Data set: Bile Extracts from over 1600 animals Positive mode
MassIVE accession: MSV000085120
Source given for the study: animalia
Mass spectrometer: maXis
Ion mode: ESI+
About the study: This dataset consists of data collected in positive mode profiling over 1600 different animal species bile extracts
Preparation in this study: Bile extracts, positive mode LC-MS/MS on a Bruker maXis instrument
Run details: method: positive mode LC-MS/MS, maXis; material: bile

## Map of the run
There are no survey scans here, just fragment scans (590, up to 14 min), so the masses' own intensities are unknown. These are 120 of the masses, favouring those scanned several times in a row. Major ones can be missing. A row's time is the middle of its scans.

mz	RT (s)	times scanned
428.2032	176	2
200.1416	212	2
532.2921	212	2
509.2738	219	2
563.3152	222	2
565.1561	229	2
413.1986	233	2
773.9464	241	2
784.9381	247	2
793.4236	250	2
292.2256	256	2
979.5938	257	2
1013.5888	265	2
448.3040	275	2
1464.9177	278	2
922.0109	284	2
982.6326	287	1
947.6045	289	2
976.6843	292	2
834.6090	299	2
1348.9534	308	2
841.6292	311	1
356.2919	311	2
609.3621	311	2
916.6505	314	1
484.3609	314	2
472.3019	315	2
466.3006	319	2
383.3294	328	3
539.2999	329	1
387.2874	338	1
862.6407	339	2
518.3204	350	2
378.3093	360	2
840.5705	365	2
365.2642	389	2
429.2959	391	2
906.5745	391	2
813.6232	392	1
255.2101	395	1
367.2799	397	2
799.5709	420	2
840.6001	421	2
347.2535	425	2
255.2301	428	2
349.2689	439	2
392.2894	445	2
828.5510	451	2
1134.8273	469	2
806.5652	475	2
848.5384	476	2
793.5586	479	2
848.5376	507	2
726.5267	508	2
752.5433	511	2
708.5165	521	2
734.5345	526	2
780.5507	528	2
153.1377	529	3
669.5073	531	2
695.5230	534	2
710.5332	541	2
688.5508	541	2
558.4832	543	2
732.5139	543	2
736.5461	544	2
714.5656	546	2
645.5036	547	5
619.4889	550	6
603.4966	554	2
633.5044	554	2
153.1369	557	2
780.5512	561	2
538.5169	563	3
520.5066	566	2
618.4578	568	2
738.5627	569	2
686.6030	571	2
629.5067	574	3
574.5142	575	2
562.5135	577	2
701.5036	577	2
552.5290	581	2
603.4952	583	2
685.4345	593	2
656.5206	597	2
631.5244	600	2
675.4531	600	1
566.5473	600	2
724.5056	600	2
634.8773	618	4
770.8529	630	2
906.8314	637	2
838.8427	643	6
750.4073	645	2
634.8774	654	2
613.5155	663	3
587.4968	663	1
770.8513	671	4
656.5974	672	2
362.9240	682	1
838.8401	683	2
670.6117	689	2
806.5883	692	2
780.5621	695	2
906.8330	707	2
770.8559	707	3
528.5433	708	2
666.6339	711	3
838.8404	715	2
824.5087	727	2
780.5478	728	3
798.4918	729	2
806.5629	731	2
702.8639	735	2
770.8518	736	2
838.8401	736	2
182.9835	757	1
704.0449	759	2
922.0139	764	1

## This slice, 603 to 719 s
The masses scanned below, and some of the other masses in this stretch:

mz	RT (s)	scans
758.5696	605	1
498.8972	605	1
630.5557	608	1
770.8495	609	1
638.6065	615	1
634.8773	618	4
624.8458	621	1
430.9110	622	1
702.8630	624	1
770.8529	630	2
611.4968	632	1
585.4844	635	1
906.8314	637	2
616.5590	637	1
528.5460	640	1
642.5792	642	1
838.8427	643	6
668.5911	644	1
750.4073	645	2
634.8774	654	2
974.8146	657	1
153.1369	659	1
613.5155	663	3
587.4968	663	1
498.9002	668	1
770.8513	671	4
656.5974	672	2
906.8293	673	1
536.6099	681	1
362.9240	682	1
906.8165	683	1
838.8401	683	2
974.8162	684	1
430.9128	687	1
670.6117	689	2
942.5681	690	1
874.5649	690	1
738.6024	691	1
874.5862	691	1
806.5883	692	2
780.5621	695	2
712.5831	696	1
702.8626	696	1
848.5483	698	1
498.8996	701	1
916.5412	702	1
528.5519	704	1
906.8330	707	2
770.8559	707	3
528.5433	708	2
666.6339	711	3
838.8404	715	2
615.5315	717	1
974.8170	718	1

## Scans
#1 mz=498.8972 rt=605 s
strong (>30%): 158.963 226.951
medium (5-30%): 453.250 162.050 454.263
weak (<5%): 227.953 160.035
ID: Reads as salt cluster ion. Confidence 0.80.

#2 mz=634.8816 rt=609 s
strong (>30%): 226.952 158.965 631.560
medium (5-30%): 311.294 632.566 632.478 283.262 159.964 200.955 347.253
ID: Reads as inorganic or metal-containing ion. Confidence 0.80.

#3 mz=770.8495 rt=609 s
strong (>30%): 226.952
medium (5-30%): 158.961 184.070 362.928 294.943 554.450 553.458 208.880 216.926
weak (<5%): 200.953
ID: Reads as salt cluster ion. Confidence 0.90.

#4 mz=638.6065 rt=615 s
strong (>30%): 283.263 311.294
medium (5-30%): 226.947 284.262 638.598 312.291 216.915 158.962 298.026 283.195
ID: Ion formula probably C40H80NO4+. Confidence 0.88.
Fragment ions: m/z 283.263 C18H35O2+; m/z 311.294 C20H39O2+; m/z 312.291 C19H38NO2+; m/z 638.598 precursor

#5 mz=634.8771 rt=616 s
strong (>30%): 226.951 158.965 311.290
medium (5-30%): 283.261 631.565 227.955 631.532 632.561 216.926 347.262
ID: Reads as salt cluster ion. Confidence 0.80.

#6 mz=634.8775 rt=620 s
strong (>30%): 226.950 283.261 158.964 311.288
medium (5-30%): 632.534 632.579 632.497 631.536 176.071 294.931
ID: Reads as salt cluster ion. Confidence 0.80.

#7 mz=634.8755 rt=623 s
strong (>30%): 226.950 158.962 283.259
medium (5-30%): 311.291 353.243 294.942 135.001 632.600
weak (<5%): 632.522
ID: Reads as salt cluster ion. Confidence 0.80.

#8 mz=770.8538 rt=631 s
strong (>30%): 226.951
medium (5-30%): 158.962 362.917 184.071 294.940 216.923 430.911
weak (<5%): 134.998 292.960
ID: Reads as salt cluster ion. This scan alone may not settle the call. Confidence 0.86.

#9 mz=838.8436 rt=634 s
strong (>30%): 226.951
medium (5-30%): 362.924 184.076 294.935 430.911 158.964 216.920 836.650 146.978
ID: Reads as salt cluster ion. Confidence 0.89.

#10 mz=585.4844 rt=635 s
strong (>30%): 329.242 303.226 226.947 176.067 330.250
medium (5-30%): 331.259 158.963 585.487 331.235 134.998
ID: Ion formula probably C38H65O4+. This ion alone may not settle the call.

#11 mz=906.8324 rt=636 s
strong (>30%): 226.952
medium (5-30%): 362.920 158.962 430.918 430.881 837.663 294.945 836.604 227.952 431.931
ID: Likely salt cluster ion: C13H13O26Na14+. This scan alone may not settle the call. Confidence 0.73.

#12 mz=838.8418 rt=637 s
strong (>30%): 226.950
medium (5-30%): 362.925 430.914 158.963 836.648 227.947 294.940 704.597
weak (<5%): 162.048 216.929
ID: Reads as salt cluster ion. Confidence 0.89.

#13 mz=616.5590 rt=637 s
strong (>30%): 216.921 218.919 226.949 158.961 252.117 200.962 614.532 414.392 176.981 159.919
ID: Ion formula probably C40H74NO3+. This scan alone may not settle the call.

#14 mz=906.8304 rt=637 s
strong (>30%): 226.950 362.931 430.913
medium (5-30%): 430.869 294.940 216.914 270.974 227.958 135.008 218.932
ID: Reads as salt cluster ion. This scan alone may not settle the call. Confidence 0.85.

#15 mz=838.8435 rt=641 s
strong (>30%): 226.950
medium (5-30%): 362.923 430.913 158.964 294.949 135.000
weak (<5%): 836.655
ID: Reads as salt cluster ion. Confidence 0.89.

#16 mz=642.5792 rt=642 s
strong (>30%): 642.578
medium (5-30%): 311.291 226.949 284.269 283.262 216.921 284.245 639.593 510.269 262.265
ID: Ion formula probably C42H76NO3+. This scan alone may not settle the call.

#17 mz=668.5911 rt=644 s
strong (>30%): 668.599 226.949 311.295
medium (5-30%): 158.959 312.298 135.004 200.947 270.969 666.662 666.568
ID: Ion formula probably C44H78NO3+. This scan alone may not settle the call. Much of the strong signal is not assigned to this ion.

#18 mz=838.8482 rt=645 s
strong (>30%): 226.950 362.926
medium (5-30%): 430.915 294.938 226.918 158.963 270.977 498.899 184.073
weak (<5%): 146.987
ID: Likely salt cluster ion: C12H8O20F6Na11+. Confidence 0.89.

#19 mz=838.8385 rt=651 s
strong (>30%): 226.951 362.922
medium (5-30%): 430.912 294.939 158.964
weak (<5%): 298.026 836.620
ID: Reads as salt cluster ion. Confidence 0.89.

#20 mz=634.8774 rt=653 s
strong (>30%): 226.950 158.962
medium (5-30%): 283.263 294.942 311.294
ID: Reads as salt cluster ion. Confidence 0.80.

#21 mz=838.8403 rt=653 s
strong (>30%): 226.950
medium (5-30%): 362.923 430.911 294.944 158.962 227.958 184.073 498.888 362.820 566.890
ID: Reads as salt cluster ion. Confidence 0.89.

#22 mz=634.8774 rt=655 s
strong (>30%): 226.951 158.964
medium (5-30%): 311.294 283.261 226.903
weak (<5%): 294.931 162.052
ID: Reads as salt cluster ion. Confidence 0.80.

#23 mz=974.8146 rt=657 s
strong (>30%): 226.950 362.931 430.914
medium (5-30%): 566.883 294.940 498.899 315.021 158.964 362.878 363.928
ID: Reads as salt cluster ion. Confidence 0.65.

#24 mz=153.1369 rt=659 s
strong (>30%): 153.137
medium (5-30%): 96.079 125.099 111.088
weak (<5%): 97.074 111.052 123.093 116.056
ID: Ion formula probably C9H17N2+. Confidence 0.89. Likely class: Azepanes.
Fragment ions: m/z 96.079 C6H10N+ loss of C3H7N; m/z 97.074 C5H9N2+ loss of C4H8; m/z 123.093 C7H11N2+ loss of C2H6; m/z 153.137 precursor

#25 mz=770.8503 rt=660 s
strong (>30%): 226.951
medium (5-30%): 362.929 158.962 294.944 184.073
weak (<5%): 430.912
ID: Reads as salt cluster ion. Confidence 0.90.

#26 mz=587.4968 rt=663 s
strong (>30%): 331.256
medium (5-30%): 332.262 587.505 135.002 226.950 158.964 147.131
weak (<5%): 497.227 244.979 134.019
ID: Formula candidates: C33H67N2O6+ 0.13.

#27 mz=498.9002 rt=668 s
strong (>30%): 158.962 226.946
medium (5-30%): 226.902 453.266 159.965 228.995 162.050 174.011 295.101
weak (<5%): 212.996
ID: Reads as salt cluster ion. Confidence 0.80.

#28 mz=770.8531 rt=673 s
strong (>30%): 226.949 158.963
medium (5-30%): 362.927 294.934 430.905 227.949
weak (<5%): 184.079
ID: Reads as salt cluster ion. This scan alone may not settle the call. Confidence 0.88.

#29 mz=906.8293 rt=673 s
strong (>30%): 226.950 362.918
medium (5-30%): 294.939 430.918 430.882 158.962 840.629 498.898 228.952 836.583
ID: Reads as salt cluster ion. Confidence 0.90.

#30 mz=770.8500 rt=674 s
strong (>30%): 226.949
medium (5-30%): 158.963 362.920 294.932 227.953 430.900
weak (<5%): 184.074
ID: Reads as salt cluster ion. Confidence 0.90.

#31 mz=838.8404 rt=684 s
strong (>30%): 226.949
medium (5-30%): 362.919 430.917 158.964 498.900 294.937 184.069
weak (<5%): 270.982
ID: Reads as salt cluster ion. Confidence 0.89.

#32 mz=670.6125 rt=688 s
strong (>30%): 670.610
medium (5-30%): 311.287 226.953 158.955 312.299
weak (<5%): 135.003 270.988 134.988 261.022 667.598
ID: Ion formula probably C44H80NO3+. This scan alone may not settle the call.

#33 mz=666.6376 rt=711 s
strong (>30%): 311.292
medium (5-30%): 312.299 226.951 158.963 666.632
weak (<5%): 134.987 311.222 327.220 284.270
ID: Ion formula probably C42H84NO4+. This scan alone may not settle the call. Confidence 0.70.
Fragment ions: m/z 311.222 C18H31O4+; m/z 311.292 C20H39O2+; m/z 666.632 precursor

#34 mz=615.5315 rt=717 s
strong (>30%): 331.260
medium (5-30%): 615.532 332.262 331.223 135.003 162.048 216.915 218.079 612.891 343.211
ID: Ion formula probably C40H71O4+. Confidence 0.66.
Fragment ions: m/z 331.223 C21H31O3+; m/z 331.260 C22H35O2+; m/z 615.532 precursor

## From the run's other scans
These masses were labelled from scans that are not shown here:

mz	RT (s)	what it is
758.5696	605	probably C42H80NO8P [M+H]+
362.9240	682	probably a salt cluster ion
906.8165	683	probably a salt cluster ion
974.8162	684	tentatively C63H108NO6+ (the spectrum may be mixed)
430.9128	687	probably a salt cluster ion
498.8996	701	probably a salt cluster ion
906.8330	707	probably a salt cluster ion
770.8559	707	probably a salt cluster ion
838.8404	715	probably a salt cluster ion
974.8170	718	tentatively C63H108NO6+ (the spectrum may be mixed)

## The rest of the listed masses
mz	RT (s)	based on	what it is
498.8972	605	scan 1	probably a salt cluster ion
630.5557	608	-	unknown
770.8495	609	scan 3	probably a salt cluster ion
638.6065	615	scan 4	tentatively C40H80NO4+
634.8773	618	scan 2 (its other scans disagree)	probably an inorganic or metal-containing ion
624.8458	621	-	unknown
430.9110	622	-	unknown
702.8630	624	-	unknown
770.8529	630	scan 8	probably a salt cluster ion
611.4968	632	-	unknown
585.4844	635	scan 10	tentatively C38H65O4+
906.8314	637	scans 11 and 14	probably a salt cluster ion
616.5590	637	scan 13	tentatively C40H74NO3+
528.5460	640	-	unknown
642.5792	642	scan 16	tentatively C42H76NO3+
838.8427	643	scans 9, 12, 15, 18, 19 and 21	probably a salt cluster ion
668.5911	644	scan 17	tentatively C44H78NO3+ (the spectrum may be mixed)
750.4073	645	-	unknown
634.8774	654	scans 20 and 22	probably a salt cluster ion
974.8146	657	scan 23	probably a salt cluster ion
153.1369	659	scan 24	tentatively C9H17N2+
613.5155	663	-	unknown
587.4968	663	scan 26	unknown
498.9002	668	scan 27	probably a salt cluster ion
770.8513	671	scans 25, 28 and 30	probably a salt cluster ion
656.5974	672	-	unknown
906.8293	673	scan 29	probably a salt cluster ion
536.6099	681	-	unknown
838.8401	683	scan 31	probably a salt cluster ion
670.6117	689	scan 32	tentatively C44H80NO3+
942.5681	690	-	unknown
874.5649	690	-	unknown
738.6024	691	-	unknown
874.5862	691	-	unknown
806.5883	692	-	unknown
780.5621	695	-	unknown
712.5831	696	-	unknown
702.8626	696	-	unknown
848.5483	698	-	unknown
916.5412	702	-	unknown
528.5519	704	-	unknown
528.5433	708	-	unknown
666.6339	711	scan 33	tentatively C42H84NO4+
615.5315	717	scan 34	tentatively C40H71O4+